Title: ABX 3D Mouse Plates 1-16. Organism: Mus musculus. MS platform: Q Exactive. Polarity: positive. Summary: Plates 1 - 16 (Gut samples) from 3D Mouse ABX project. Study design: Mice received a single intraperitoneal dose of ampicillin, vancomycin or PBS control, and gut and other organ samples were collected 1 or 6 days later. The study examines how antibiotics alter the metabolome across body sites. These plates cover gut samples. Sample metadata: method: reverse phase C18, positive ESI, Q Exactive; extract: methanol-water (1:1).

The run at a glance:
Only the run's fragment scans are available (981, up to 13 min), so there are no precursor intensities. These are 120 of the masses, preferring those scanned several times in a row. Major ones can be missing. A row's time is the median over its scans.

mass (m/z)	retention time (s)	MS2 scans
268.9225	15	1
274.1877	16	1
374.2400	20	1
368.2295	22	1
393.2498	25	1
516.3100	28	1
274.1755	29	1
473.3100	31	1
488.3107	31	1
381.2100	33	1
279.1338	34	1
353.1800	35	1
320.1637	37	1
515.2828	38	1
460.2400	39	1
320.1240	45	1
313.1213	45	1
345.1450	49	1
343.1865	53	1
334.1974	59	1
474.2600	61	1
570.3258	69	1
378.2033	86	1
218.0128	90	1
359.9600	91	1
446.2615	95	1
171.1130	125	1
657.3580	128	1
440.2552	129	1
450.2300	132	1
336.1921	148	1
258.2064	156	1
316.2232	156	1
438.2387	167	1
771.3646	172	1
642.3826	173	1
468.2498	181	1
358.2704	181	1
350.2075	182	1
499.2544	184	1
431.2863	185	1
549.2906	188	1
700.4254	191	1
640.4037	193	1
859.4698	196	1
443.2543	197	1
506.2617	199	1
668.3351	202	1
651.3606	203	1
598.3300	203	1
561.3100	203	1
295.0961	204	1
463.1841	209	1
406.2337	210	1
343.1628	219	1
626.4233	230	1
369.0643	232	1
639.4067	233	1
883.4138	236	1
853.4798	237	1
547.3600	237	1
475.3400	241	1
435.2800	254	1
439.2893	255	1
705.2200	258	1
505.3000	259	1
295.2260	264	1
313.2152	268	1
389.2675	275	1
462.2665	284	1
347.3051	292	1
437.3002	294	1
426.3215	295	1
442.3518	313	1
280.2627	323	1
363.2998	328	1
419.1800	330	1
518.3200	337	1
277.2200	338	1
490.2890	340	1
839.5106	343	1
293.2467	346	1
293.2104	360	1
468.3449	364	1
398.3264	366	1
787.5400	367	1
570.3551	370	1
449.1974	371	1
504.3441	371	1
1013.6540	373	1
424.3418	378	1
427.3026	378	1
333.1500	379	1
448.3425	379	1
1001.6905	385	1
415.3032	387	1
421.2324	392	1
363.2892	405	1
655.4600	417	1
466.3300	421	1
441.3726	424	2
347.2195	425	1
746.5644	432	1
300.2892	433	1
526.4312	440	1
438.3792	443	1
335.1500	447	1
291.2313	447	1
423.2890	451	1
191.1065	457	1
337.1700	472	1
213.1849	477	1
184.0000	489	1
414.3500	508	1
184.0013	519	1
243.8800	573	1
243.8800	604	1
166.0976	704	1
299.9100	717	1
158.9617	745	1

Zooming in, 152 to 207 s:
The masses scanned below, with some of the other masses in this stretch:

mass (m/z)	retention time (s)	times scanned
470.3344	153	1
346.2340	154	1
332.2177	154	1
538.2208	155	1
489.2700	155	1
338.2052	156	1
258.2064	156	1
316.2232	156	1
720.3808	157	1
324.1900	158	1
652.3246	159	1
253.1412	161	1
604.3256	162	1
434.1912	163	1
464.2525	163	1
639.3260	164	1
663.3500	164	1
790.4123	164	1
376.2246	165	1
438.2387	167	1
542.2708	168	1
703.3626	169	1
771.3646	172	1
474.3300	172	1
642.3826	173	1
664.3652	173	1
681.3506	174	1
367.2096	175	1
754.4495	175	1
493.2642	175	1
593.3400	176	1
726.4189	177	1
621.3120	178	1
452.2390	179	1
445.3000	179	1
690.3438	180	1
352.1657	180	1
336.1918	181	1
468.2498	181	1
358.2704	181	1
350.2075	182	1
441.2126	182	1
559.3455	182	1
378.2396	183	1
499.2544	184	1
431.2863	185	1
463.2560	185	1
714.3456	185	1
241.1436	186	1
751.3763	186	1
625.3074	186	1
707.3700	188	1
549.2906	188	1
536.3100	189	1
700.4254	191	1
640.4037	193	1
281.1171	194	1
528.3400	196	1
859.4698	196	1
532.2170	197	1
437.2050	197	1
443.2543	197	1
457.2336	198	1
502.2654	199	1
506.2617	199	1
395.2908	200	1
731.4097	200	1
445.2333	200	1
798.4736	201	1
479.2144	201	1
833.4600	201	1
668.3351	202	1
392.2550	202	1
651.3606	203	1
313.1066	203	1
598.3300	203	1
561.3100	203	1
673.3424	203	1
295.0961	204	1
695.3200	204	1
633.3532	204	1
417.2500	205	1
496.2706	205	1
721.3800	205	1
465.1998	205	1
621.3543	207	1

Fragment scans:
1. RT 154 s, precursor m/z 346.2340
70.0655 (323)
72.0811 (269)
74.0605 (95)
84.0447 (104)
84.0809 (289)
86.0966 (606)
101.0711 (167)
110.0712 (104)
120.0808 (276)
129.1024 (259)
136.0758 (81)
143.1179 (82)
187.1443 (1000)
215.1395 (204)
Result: Likely formula C16H31N3O5 ([M+H]+, ion C16H32N3O5+). Estimated probability 0.99. Class: Polypeptides.
Possible structures for C16H31N3O5 [M+H]+ (probability):
  0.18 Thr-Ile-Ile, CCC(C)C(NC(=O)C(NC(=O)C(N)C(C)O)C(C)CC)C(=O)O
  0.05 Thr-Leu-Ile, CCC(C)C(NC(=O)C(CC(C)C)NC(=O)C(N)C(C)O)C(=O)O
  0.04 Thr-Ile-Leu, CCC(C)C(NC(=O)C(N)C(C)O)C(=O)NC(CC(C)C)C(=O)O
  0.73 something else
Fragment ions:
  70.0655: C4H8N+
  72.0811: C4H10N+
  74.0605: C3H8NO+
  84.0447: C4H6NO+
  84.0809: C5H10N+
  86.0966: C5H12N+
  101.0711: C4H9N2O+
  110.0712: C5H8N3+
  120.0808: C8H10N+
  129.1024: C6H13N2O+
  136.0758: C8H10NO+
  143.1179: C7H15N2O+
  187.1443: C9H19N2O2+
  215.1395: C10H19N2O3+

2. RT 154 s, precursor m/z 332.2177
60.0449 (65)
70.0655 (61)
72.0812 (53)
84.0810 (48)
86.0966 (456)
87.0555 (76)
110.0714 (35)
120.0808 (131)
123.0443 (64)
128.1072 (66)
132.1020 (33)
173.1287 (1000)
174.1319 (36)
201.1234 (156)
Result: Likely formula C15H29N3O5 ([M+H]+, ion C15H30N3O5+). Estimated probability 0.97.
Possible structures for C15H29N3O5 [M+H]+ (probability):
  0.16 Ser-Ile-Ile, CCC(C)C(NC(=O)C(NC(=O)C(N)CO)C(C)CC)C(=O)O
  0.10 Ser-Ile-Leu, CCC(C)C(NC(=O)C(N)CO)C(=O)NC(CC(C)C)C(=O)O
  0.04 Ser-Leu-Leu, CC(C)CC(NC(=O)C(CC(C)C)NC(=O)C(N)CO)C(=O)O
  0.04 Ser-Leu-Ile, CCC(C)C(NC(=O)C(CC(C)C)NC(=O)C(N)CO)C(=O)O
  0.66 something else
Fragment ions:
  60.0449: C2H6NO+
  70.0655: C4H8N+
  72.0812: C4H10N+
  84.0810: C5H10N+
  86.0966: C5H12N+
  87.0555: C3H7N2O+
  120.0808: C8H10N+
  123.0443: C7H7O2+
  128.1072: C7H14NO+
  173.1287: C8H17N2O2+
  201.1234: C9H17N2O3+

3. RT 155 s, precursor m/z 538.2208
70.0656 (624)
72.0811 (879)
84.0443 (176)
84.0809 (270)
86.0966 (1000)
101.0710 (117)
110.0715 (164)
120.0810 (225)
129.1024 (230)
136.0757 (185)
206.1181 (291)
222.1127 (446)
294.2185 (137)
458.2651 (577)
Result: Tentative composition C25H36N3O8S+. Estimated probability 0.65.
Fragment ions:
  70.0656: C4H8N+
  72.0811: C4H10N+
  84.0443: C4H6NO+
  84.0809: C5H10N+
  86.0966: C5H12N+
  101.0710: C4H9N2O+
  110.0715: C5H8N3+
  120.0810: C8H10N+
  129.1024: C6H13N2O+
  136.0757: C8H10NO+
  206.1181: C12H16NO2+
  222.1127: C12H16NO3+
  294.2185: C16H28N3O2+
  458.2651: C25H36N3O5+ (loss of SO3)

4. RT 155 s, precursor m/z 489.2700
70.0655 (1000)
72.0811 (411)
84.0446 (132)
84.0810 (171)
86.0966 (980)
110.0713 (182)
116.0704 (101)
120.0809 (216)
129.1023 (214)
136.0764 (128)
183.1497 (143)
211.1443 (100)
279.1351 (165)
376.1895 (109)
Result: Tentative composition C23H38N4NaO6+. Another ion of the same compound would help confirm this. Estimated probability 0.73.
Fragment ions:
  70.0655: C4H8N+
  72.0811: C4H10N+
  84.0446: C4H6NO+
  84.0810: C5H10N+
  86.0966: C5H12N+
  110.0713: C5H8N3+
  116.0704: C5H10NO2+
  120.0809: C8H10N+
  129.1023: C6H13N2O+
  136.0764: C8H10NO+
  183.1497: C10H19N2O+
  211.1443: C11H19N2O2+

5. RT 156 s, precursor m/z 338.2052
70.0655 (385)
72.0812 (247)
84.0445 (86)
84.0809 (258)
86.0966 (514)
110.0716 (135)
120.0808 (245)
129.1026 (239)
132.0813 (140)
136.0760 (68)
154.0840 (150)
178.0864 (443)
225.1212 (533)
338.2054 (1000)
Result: Likely formula C15H29N3O4 ([M+Na]+, ion C15H29N3NaO4+). This scan alone may not settle the call. Estimated probability 0.88.
Fragment ions:
  70.0655: C4H8N+
  72.0812: C4H10N+
  84.0445: C4H6NO+
  84.0809: C5H10N+
  86.0966: C5H12N+
  110.0716: C5H8N3+
  120.0808: C8H10N+
  129.1026: C6H13N2O+
  132.0813: C9H10N+
  136.0760: C8H10NO+
  154.0840: C6H13NNaO2+
  178.0864: C10H12NO2+
  225.1212: C9H18N2NaO3+
  338.2054: C15H29N3NaO4+ (precursor)

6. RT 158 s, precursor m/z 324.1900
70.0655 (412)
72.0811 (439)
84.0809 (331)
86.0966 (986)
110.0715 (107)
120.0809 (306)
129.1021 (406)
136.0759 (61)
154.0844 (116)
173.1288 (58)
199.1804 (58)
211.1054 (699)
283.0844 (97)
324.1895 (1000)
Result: Likely formula C14H27N3O4 ([M+Na]+, ion C14H27N3NaO4+). Estimated probability 0.79.
Fragment ions:
  70.0655: C4H8N+
  72.0811: C4H10N+
  84.0809: C5H10N+
  86.0966: C5H12N+
  110.0715: C5H8N3+
  120.0809: C8H10N+
  129.1021: C6H13N2O+
  136.0759: C8H10NO+
  154.0844: C6H13NNaO2+
  173.1288: C8H17N2O2+
  199.1804: C11H23N2O+
  211.1054: C8H16N2NaO3+
  324.1895: C14H27N3NaO4+ (precursor)

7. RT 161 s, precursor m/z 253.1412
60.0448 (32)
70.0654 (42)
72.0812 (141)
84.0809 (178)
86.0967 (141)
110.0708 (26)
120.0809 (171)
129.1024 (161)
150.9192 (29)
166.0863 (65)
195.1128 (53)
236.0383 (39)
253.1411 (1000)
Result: Fragments with one fitting formula: 129.1024 C6H13N2O+, 120.0809 C8H10N+, 110.0708 C5H8N3+, 86.0967 C5H12N+, 84.0809 C5H10N+, 72.0812 C4H10N+, 70.0654 C4H8N+, 60.0448 C2H6NO+. Commonly read as 120.0809 (phenylalanine immonium), 86.0967 (leucine or isoleucine immonium), 84.0809 (lysine or pipecolate immonium), though other structures fit. Formula candidates: C10H17N6O2+, score 0.11.

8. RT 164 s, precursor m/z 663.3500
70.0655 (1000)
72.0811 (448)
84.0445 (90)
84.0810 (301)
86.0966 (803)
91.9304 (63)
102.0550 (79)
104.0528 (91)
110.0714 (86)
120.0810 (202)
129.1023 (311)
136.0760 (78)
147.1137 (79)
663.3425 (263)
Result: Tentative composition C31H48N7O9+. The selected precursor is its M+1 isotope peak. Estimated probability 0.53.

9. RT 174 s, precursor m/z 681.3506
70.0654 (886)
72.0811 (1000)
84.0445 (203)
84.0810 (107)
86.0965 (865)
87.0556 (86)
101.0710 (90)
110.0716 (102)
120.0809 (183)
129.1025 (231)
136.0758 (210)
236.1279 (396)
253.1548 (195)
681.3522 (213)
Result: Fragments with one fitting formula: 136.0758 C8H10NO+, 129.1025 C6H13N2O+, 120.0809 C8H10N+, 101.0710 C4H9N2O+, 87.0556 C3H7N2O+, 86.0965 C5H12N+, 84.0810 C5H10N+, 84.0445 C4H6NO+, 72.0811 C4H10N+, 70.0654 C4H8N+. Commonly read as 136.0758 (tyrosine immonium), 120.0809 (phenylalanine immonium), 86.0965 (leucine or isoleucine immonium), though other structures fit.

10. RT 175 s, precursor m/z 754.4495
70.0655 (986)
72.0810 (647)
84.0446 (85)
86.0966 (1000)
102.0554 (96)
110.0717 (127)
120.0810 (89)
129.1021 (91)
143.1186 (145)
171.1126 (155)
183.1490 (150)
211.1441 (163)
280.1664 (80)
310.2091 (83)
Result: Fragments with one fitting formula: 143.1186 C7H15N2O+, 120.0810 C8H10N+, 102.0554 C4H8NO2+, 86.0966 C5H12N+, 84.0446 C4H6NO+, 72.0810 C4H10N+, 70.0655 C4H8N+. Commonly read as 86.0966 (leucine or isoleucine immonium), 70.0655 (proline immonium), though other structures fit.

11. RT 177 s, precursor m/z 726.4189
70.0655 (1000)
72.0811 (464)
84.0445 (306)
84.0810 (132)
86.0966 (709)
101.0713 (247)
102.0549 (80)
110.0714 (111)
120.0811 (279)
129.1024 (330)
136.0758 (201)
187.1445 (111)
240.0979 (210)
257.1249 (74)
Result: Fragments with one fitting formula: 136.0758 C8H10NO+, 129.1024 C6H13N2O+, 120.0811 C8H10N+, 110.0714 C5H8N3+, 102.0549 C4H8NO2+, 101.0713 C4H9N2O+, 86.0966 C5H12N+, 84.0810 C5H10N+, 84.0445 C4H6NO+, 72.0811 C4H10N+, 70.0655 C4H8N+. Commonly read as 136.0758 (tyrosine immonium), 120.0811 (phenylalanine immonium), 86.0966 (leucine or isoleucine immonium), though other structures fit.

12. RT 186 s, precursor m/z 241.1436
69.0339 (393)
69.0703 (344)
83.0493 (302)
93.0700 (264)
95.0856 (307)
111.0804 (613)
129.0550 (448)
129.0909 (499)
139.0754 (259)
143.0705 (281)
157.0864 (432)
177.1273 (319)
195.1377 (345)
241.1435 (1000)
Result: Mass differences fit CH2O2 to 195.1377, CH2O2 + H2O to 177.1273, C6H10O4 to 95.0856. Fragments with one fitting formula: 157.0864 C8H13O3+, 143.0705 C7H11O3+, 129.0550 C6H9O3+, 95.0856 C7H11+, 93.0700 C7H9+, 83.0493 C5H7O+, 69.0703 C5H9+, 69.0339 C4H5O+.

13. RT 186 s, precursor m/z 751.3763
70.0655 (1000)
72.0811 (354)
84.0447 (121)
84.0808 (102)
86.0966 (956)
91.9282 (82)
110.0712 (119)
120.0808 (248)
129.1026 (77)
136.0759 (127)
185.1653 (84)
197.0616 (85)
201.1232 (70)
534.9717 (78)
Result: Fragments with one fitting formula: 136.0759 C8H10NO+, 129.1026 C6H13N2O+, 120.0808 C8H10N+, 110.0712 C5H8N3+, 86.0966 C5H12N+, 84.0808 C5H10N+, 84.0447 C4H6NO+, 72.0811 C4H10N+, 70.0655 C4H8N+. Commonly read as 120.0808 (phenylalanine immonium), 86.0966 (leucine or isoleucine immonium), 70.0655 (proline immonium), though other structures fit.

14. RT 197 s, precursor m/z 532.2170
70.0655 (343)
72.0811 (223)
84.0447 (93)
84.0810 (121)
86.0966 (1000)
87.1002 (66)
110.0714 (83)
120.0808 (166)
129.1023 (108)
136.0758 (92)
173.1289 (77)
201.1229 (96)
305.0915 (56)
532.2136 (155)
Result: Fragments with one fitting formula: 173.1289 C8H17N2O2+, 136.0758 C8H10NO+, 129.1023 C6H13N2O+, 120.0808 C8H10N+, 110.0714 C5H8N3+, 86.0966 C5H12N+, 84.0810 C5H10N+, 84.0447 C4H6NO+, 72.0811 C4H10N+, 70.0655 C4H8N+. Commonly read as 120.0808 (phenylalanine immonium), 86.0966 (leucine or isoleucine immonium), 70.0655 (proline immonium), though other structures fit.

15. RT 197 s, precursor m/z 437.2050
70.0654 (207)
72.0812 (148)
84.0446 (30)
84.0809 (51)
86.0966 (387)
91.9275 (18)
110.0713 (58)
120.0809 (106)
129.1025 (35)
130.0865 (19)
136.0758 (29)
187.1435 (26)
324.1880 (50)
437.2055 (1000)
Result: Likely formula C23H30N2O5 ([M+Na]+, ion C23H30N2NaO5+). Estimated probability 0.88. Class: Phenols. Another ion of the same compound would help confirm this.
Fragment ions:
  70.0654: C4H8N+
  72.0812: C4H10N+
  84.0446: C4H6NO+
  84.0809: C5H10N+
  86.0966: C5H12N+
  120.0809: C8H10N+
  129.1025: C6H13N2O+
  130.0865: C6H12NO2+
  136.0758: C8H10NO+
  187.1435: C9H19N2O2+
  437.2055: C23H30N2NaO5+ (precursor)

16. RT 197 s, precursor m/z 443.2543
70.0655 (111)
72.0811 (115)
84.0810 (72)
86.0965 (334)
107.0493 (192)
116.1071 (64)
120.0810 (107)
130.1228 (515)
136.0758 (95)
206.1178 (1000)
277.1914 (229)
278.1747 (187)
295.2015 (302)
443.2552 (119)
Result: Likely formula C25H34N2O5 ([M+H]+, ion C25H35N2O5+). This scan alone may not settle the call. Estimated probability 0.75.
Possible structures for C25H34N2O5 [M+H]+ (probability):
  0.13 O=C(CCc1ccc(O)cc1)NCCCN(CCCCO)C(=O)CCc1ccc(O)cc1 (in silico)
  0.87 something else
Fragment ions:
  70.0655: C4H8N+
  72.0811: C4H10N+
  84.0810: C5H10N+
  86.0965: C5H12N+
  107.0493: C7H7O+
  116.1071: C6H14NO+
  120.0810: C8H10N+
  130.1228: C7H16NO+
  136.0758: C8H10NO+
  206.1178: C12H16NO2+
  277.1914: C16H25N2O2+
  278.1747: C16H24NO3+
  295.2015: C16H27N2O3+
  443.2552: C25H35N2O5+ (precursor)

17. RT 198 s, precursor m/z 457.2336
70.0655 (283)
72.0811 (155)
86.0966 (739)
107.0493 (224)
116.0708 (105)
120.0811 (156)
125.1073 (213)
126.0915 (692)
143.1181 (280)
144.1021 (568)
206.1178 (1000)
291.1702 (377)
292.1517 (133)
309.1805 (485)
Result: Formula candidates: C25H33N2O6+, score 0.62. Under C25H33N2O6+: assigned ions: 309.1805 C16H25N2O4+, 291.1702 C16H23N2O3+, 206.1178 C12H16NO2+, 144.1021 C7H14NO2+, 143.1181 C7H15N2O+, 126.0915 C7H12NO+, 125.1073 C7H13N2+, 120.0811 C8H10N+, 116.0708 C5H10NO2+, 107.0493 C7H7O+, 86.0966 C5H12N+, 72.0811 C4H10N+, 70.0655 C4H8N+.

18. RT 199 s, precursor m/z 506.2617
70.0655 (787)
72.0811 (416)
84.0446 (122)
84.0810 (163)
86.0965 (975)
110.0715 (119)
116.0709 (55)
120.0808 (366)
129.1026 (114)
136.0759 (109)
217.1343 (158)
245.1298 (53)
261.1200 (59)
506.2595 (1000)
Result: Fragments with one fitting formula: 136.0759 C8H10NO+, 129.1026 C6H13N2O+, 120.0808 C8H10N+, 116.0709 C5H10NO2+, 110.0715 C5H8N3+, 86.0965 C5H12N+, 84.0810 C5H10N+, 84.0446 C4H6NO+, 72.0811 C4H10N+, 70.0655 C4H8N+. Commonly read as 120.0808 (phenylalanine immonium), 86.0965 (leucine or isoleucine immonium), 84.0810 (lysine or pipecolate immonium), though other structures fit.

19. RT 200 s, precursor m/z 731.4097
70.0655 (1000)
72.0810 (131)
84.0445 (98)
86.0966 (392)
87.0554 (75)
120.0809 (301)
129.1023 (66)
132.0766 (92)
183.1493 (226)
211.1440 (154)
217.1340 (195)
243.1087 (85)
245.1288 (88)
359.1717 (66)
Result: Tentatively CC(C)CC(N)C(=O)N1CCCC1C(=O)NC(Cc1ccccc1)C(=O)NC(CC(N)=O)C(=O)NC(CCC(N)=O)C(=O)NC(CC(C)C)C(=O)O or a related isomer (C35H54N8O9, [M+H]+). Estimated probability 0.53.
Possible structures for C35H54N8O9 [M+H]+ (probability):
  0.27 CC(C)CC(N)C(=O)N1CCCC1C(=O)NC(Cc1ccccc1)C(=O)NC(CC(N)=O)C(=O)NC(CCC(N)=O)C(=O)NC(CC(C)C)C(=O)O
  0.73 something else
Fragment ions:
  70.0655: C4H8N+
  72.0810: C4H10N+
  84.0445: C4H6NO+
  86.0966: C5H12N+
  87.0554: C3H7N2O+
  120.0809: C8H10N+
  129.1023: C6H13N2O+
  132.0766: C4H10N3O2+
  183.1493: C10H19N2O+
  211.1440: C11H19N2O2+
  217.1340: C13H17N2O+
  245.1288: C14H17N2O2+

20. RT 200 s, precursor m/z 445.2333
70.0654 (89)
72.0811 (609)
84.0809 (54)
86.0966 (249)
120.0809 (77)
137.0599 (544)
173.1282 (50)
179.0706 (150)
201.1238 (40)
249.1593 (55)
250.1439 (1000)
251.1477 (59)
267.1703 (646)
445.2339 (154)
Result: [M+H]+ of C24H32N2O6; best candidate, uncertain: JBIR-94, COc1cc(CCC(=O)NCCCCNC(=O)CCc2ccc(O)c(OC)c2)ccc1O. Estimated probability 0.69. Class: Phenols.
Possible structures for C24H32N2O6 [M+H]+ (probability):
  0.69 JBIR-94, COc1cc(CCC(=O)NCCCCNC(=O)CCc2ccc(O)c(OC)c2)ccc1O
  0.31 something else
Fragment ions:
  70.0654: C4H8N+
  72.0811: C4H10N+
  84.0809: C5H10N+
  86.0966: C5H12N+
  120.0809: C8H10N+
  137.0599: C8H9O2+
  173.1282: C8H17N2O2+
  179.0706: C10H11O3+
  249.1593: C14H21N2O2+
  250.1439: C14H20NO3+
  267.1703: C14H23N2O3+
  445.2339: C24H33N2O6+ (precursor)

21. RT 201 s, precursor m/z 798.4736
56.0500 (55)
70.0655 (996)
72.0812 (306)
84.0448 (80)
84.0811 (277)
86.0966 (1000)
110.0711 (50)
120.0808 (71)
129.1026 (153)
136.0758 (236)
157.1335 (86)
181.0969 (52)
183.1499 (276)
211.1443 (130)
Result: Fragments with one fitting formula: 136.0758 C8H10NO+, 129.1026 C6H13N2O+, 120.0808 C8H10N+, 110.0711 C5H8N3+, 86.0966 C5H12N+, 84.0811 C5H10N+, 84.0448 C4H6NO+, 72.0812 C4H10N+, 70.0655 C4H8N+, 56.0500 C3H6N+. Commonly read as 136.0758 (tyrosine immonium), 86.0966 (leucine or isoleucine immonium), 84.0811 (lysine or pipecolate immonium), though other structures fit.

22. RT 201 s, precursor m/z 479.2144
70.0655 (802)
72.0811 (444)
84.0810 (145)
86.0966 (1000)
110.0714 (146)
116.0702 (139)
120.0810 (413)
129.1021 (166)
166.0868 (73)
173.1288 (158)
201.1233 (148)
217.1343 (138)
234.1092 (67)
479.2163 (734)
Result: Fragments with one fitting formula: 173.1288 C8H17N2O2+, 166.0868 C9H12NO2+, 120.0810 C8H10N+, 116.0702 C5H10NO2+, 110.0714 C5H8N3+, 86.0966 C5H12N+, 84.0810 C5H10N+, 72.0811 C4H10N+, 70.0655 C4H8N+. Commonly read as 120.0810 (phenylalanine immonium), 86.0966 (leucine or isoleucine immonium), 70.0655 (proline immonium), though other structures fit.

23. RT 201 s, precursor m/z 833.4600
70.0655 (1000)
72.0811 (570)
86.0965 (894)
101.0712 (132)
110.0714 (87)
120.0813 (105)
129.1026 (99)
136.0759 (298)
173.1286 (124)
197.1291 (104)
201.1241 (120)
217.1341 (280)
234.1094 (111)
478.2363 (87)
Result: Tentative composition C39H62N9O11+. The selected precursor is its M+1 isotope peak. Estimated probability 0.79.

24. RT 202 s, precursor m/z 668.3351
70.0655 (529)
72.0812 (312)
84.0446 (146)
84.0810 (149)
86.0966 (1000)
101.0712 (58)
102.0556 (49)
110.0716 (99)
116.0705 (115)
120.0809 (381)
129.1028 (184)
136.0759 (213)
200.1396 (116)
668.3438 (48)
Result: Fragments with one fitting formula: 136.0759 C8H10NO+, 129.1028 C6H13N2O+, 120.0809 C8H10N+, 116.0705 C5H10NO2+, 101.0712 C4H9N2O+, 86.0966 C5H12N+, 84.0810 C5H10N+, 84.0446 C4H6NO+, 72.0812 C4H10N+, 70.0655 C4H8N+. Commonly read as 136.0759 (tyrosine immonium), 120.0809 (phenylalanine immonium), 86.0966 (leucine or isoleucine immonium), though other structures fit.

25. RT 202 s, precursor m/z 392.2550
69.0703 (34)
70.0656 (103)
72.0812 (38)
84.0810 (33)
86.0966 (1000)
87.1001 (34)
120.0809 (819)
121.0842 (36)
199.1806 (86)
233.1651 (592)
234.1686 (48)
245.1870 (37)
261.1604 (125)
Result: Likely formula C21H33N3O4 ([M+H]+, ion C21H34N3O4+). Estimated probability 0.99.
Possible structures for C21H33N3O4 [M+H]+ (probability):
  0.09 Ile-Phe-Ile, CCC(C)C(N)C(=O)NC(Cc1ccccc1)C(=O)NC(C(=O)O)C(C)CC
  0.07 Leu-Phe-Ile, CCC(C)C(NC(=O)C(Cc1ccccc1)NC(=O)C(N)CC(C)C)C(=O)O
  0.05 Leu-Phe-Leu, CC(C)CC(N)C(=O)NC(Cc1ccccc1)C(=O)NC(CC(C)C)C(=O)O
  0.03 Ile-Phe-Leu, CCC(C)C(N)C(=O)NC(Cc1ccccc1)C(=O)NC(CC(C)C)C(=O)O
  0.76 something else
Fragment ions:
  70.0656: C4H8N+
  86.0966: C5H12N+
  120.0809: C8H10N+
  199.1806: C11H23N2O+
  233.1651: C14H21N2O+
  261.1604: C15H21N2O2+

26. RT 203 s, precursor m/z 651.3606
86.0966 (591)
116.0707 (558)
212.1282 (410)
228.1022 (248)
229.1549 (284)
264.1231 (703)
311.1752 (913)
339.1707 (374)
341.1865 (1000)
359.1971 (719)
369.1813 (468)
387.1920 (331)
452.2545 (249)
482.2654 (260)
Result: Tentative composition C32H51N4O10+. Estimated probability 0.64.
Fragment ions:
  86.0966: C5H12N+
  116.0707: C5H10NO2+
  212.1282: C11H18NO3+
  228.1022: C14H14NO2+
  229.1549: C11H21N2O3+
  264.1231: C14H18NO4+
  311.1752: C19H23N2O2+
  339.1707: C20H23N2O3+
  341.1865: C20H25N2O3+
  359.1971: C20H27N2O4+
  369.1813: C21H25N2O4+
  387.1920: C21H27N2O5+
  452.2545: C28H36O5+•
  482.2654: C29H38O6+•

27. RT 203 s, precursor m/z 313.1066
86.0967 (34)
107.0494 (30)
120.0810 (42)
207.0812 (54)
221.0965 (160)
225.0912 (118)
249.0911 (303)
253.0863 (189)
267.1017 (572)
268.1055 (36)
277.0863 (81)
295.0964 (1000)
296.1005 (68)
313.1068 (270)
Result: Likely formula C18H16O5 ([M+H]+, ion C18H17O5+). Estimated probability 0.90.
Fragment ions:
  207.0812: C15H11O+
  221.0965: C16H13O+ (loss of C2H4O4)
  225.0912: C15H13O2+ (loss of C3H4O3)
  249.0911: C17H13O2+ (loss of CH2O2 + H2O)
  253.0863: C16H13O3+ (loss of C2H4O2)
  267.1017: C17H15O3+ (loss of CH2O2)
  277.0863: C18H13O3+ (loss of 2 H2O)
  295.0964: C18H15O4+ (loss of H2O)
  313.1068: C18H17O5+ (precursor)

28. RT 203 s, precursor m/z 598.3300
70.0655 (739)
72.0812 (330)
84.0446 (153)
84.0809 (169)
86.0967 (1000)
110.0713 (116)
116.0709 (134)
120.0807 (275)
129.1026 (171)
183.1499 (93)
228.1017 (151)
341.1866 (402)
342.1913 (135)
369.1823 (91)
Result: Tentative composition C25H44N9O8+. This spectrum alone may not be enough to confirm it. Estimated probability 0.63.
Fragment ions:
  70.0655: C4H8N+
  72.0812: C4H10N+
  84.0446: C4H6NO+
  84.0809: C5H10N+
  86.0967: C5H12N+
  110.0713: C5H8N3+
  116.0709: C5H10NO2+
  120.0807: C8H10N+
  129.1026: C6H13N2O+
  183.1499: C10H19N2O+
  228.1017: C14H14NO2+
  341.1866: C20H25N2O3+

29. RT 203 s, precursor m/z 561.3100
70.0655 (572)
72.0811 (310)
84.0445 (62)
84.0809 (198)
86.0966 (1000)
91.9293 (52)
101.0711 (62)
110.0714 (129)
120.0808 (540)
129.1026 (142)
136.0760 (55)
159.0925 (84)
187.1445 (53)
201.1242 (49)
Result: Fragments with one fitting formula: 159.0925 C10H11N2+, 136.0760 C8H10NO+, 129.1026 C6H13N2O+, 120.0808 C8H10N+, 110.0714 C5H8N3+, 101.0711 C4H9N2O+, 86.0966 C5H12N+, 84.0809 C5H10N+, 84.0445 C4H6NO+, 72.0811 C4H10N+, 70.0655 C4H8N+. Commonly read as 120.0808 (phenylalanine immonium), 86.0966 (leucine or isoleucine immonium), 84.0809 (lysine or pipecolate immonium), though other structures fit.

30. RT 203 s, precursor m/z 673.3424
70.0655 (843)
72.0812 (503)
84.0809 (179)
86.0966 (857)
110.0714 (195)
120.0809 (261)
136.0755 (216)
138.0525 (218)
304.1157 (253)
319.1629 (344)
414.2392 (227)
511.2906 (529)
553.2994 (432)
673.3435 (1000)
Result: Tentative composition C32H50N4NaO10+. Estimated probability 0.71.
Fragment ions:
  70.0655: C4H8N+
  72.0812: C4H10N+
  84.0809: C5H10N+
  86.0966: C5H12N+
  110.0714: C5H8N3+
  120.0809: C8H10N+
  136.0755: C8H10NO+
  138.0525: C5H9NNaO2+
  673.3435: C32H50N4NaO10+ (precursor)

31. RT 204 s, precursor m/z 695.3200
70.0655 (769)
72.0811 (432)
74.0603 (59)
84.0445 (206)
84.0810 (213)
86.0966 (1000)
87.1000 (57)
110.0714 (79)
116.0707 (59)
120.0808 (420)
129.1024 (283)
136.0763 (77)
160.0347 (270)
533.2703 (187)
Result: Mass differences fit C6H10O5 to 533.2703. Fragments with one fitting formula: 136.0763 C8H10NO+, 129.1024 C6H13N2O+, 120.0808 C8H10N+, 116.0707 C5H10NO2+, 110.0714 C5H8N3+, 86.0966 C5H12N+, 84.0810 C5H10N+, 84.0445 C4H6NO+, 74.0603 C3H8NO+, 72.0811 C4H10N+, 70.0655 C4H8N+. Commonly read as 120.0808 (phenylalanine immonium), 86.0966 (leucine or isoleucine immonium), 84.0810 (lysine or pipecolate immonium), though other structures fit.

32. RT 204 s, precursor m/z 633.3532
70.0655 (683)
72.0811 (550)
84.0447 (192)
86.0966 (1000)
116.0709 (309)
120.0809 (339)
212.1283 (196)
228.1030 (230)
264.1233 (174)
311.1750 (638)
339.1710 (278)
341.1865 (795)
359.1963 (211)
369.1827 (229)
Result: Fragments with one fitting formula: 120.0809 C8H10N+, 116.0709 C5H10NO2+, 86.0966 C5H12N+, 84.0447 C4H6NO+, 72.0811 C4H10N+, 70.0655 C4H8N+. Commonly read as 120.0809 (phenylalanine immonium), 86.0966 (leucine or isoleucine immonium), 84.0447 (glutamate or glutamine fragment), though other structures fit. Formula candidates: C37H49N2O7+, score 0.18.

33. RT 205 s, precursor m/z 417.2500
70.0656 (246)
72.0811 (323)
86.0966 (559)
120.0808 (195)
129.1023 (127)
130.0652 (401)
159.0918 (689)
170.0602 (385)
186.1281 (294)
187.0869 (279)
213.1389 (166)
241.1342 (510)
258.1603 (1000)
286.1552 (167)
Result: Tentatively CCC(C)C(NC(=O)C(NC(=O)C(N)Cc1c[nH]c2ccccc12)C(C)C)C(=O)O or a related isomer (C22H32N4O4, [M+H]+). Estimated probability 0.52.
Possible structures for C22H32N4O4 [M+H]+ (probability):
  0.37 CCC(C)C(NC(=O)C(NC(=O)C(N)Cc1c[nH]c2ccccc12)C(C)C)C(=O)O
  0.17 CC(C)CC(NC(=O)C(NC(=O)C(N)Cc1c[nH]c2ccccc12)C(C)C)C(=O)O
  0.46 something else
Fragment ions:
  70.0656: C4H8N+
  72.0811: C4H10N+
  86.0966: C5H12N+
  120.0808: C8H10N+
  129.1023: C6H13N2O+
  130.0652: C9H8N+
  159.0918: C10H11N2+
  170.0602: C11H8NO+
  186.1281: C13H16N+
  187.0869: C11H11N2O+
  213.1389: C14H17N2+
  241.1342: C15H17N2O+
  258.1603: C15H20N3O+
  286.1552: C16H20N3O2+

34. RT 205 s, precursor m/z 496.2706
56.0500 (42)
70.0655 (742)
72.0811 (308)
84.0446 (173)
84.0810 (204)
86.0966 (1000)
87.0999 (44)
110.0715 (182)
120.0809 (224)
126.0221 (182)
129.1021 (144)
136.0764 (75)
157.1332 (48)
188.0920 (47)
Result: Composition C26H42NO6S+; not identified further. Estimated probability 0.91. Class: Steroids and steroid derivatives. This scan alone may not settle the call.
Fragment ions:
  56.0500: C3H6N+
  70.0655: C4H8N+
  72.0811: C4H10N+
  84.0446: C4H6NO+
  84.0810: C5H10N+
  86.0966: C5H12N+
  120.0809: C8H10N+
  126.0221: C2H8NO3S+
  136.0764: C8H10NO+
  188.0920: C8H14NO4+

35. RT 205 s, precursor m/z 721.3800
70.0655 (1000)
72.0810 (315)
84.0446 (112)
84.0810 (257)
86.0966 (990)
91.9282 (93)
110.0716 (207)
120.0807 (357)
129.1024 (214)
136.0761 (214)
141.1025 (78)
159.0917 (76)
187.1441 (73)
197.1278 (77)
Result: Fragments with one fitting formula: 159.0917 C10H11N2+, 141.1025 C7H13N2O+, 136.0761 C8H10NO+, 129.1024 C6H13N2O+, 120.0807 C8H10N+, 86.0966 C5H12N+, 84.0810 C5H10N+, 84.0446 C4H6NO+, 72.0810 C4H10N+, 70.0655 C4H8N+. Commonly read as 136.0761 (tyrosine immonium), 120.0807 (phenylalanine immonium), 86.0966 (leucine or isoleucine immonium), though other structures fit.

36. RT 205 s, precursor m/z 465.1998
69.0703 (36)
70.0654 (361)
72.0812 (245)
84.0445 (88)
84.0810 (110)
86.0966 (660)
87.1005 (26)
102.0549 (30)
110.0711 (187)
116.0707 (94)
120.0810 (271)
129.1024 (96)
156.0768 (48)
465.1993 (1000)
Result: Likely formula C24H30N2O6 ([M+Na]+, ion C24H30N2NaO6+). Estimated probability 0.84. Class: Cinnamic acids and derivatives. Another ion of the same compound would help confirm this.
Fragment ions:
  69.0703: C5H9+
  70.0654: C4H8N+
  72.0812: C4H10N+
  84.0445: C4H6NO+
  84.0810: C5H10N+
  86.0966: C5H12N+
  102.0549: C4H8NO2+
  116.0707: C5H10NO2+
  120.0810: C8H10N+
  129.1024: C6H13N2O+
  465.1993: C24H30N2NaO6+ (precursor)

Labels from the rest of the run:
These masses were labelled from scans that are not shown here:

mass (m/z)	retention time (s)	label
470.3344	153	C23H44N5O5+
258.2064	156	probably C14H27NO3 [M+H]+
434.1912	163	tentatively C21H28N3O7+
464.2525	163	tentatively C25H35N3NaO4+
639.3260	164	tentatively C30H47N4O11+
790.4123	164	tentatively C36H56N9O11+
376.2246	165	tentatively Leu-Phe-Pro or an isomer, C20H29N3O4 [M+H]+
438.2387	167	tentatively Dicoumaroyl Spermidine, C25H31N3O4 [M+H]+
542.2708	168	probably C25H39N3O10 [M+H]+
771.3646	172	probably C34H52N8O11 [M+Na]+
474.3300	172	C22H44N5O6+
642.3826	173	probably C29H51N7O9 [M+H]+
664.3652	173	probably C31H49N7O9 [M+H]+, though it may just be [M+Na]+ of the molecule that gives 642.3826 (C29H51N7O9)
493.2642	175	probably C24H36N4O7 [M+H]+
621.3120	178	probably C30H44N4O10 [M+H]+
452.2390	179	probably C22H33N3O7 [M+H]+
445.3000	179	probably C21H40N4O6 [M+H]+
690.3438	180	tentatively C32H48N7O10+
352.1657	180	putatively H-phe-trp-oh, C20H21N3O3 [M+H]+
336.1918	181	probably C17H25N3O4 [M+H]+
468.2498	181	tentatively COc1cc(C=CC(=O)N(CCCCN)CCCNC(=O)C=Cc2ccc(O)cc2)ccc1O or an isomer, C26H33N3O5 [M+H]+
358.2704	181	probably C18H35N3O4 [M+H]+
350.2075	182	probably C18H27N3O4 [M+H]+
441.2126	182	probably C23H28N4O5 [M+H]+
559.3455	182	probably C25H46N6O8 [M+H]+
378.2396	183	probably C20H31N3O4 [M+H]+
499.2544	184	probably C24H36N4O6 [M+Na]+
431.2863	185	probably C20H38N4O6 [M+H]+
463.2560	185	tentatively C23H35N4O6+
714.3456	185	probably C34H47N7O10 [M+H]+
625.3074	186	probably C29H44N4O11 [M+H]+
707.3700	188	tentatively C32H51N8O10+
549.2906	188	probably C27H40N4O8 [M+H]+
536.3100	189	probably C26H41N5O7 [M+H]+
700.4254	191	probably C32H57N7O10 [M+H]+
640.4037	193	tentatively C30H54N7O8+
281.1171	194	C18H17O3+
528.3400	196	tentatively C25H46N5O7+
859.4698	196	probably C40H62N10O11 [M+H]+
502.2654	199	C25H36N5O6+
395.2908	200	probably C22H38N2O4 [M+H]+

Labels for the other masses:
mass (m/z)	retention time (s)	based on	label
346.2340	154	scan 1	probably C16H31N3O5 [M+H]+
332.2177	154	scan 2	probably C15H29N3O5 [M+H]+
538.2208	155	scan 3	tentatively C25H36N3O8S+
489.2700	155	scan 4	tentatively C23H38N4NaO6+
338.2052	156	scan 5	probably C15H29N3O4 [M+Na]+
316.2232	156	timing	probably [M+H]+ of the molecule that gives 338.2052 (C15H29N3O4)
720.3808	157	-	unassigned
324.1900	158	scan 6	probably C14H27N3O4 [M+Na]+
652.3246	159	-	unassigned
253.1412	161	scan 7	unassigned
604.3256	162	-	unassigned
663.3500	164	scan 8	perhaps an isotope peak of C31H48N7O9+
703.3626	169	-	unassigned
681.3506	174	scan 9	unassigned
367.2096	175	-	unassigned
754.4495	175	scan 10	unassigned
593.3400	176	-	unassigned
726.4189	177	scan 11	unassigned
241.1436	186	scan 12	unassigned
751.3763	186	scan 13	unassigned
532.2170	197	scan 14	unassigned
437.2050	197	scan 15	probably C23H30N2O5 [M+Na]+
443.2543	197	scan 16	probably C25H34N2O5 [M+H]+
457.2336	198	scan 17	unassigned
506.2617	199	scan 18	unassigned
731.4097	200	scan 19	tentatively CC(C)CC(N)C(=O)N1CCCC1C(=O)NC(Cc1ccccc1)C(=O)NC(CC(N)=O)C(=O)NC(CCC(N)=O)C(=O)NC(CC(C)C)C(=O)O or an isomer, C35H54N8O9 [M+H]+
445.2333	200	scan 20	tentatively JBIR-94, C24H32N2O6 [M+H]+
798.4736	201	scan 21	unassigned
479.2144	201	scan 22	unassigned
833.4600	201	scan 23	perhaps an isotope peak of C39H62N9O11+
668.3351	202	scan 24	unassigned
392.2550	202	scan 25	probably C21H33N3O4 [M+H]+
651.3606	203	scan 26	tentatively C32H51N4O10+
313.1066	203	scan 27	probably C18H16O5 [M+H]+
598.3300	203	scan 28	tentatively C25H44N9O8+
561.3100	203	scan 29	unassigned
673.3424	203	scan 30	tentatively C32H50N4NaO10+
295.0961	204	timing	probably [M+H-H2O]+ of the molecule that gives 313.1066 (C18H16O5)
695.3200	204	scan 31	unassigned
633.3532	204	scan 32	unassigned
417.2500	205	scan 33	tentatively CCC(C)C(NC(=O)C(NC(=O)C(N)Cc1c[nH]c2ccccc12)C(C)C)C(=O)O or an isomer, C22H32N4O4 [M+H]+
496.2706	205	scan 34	probably C26H42NO6S+
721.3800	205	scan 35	unassigned
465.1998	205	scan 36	probably C24H30N2O6 [M+Na]+
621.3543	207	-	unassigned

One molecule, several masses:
- At 156 s, 2 masses probably come from one molecule, C15H29N3O4: 338.2052 [M+Na]+ and 316.2232 [M+H]+.
- At 203 s, 2 masses probably come from one molecule, C18H16O5: 313.1066 [M+H]+ and 295.0961 [M+H-H2O]+.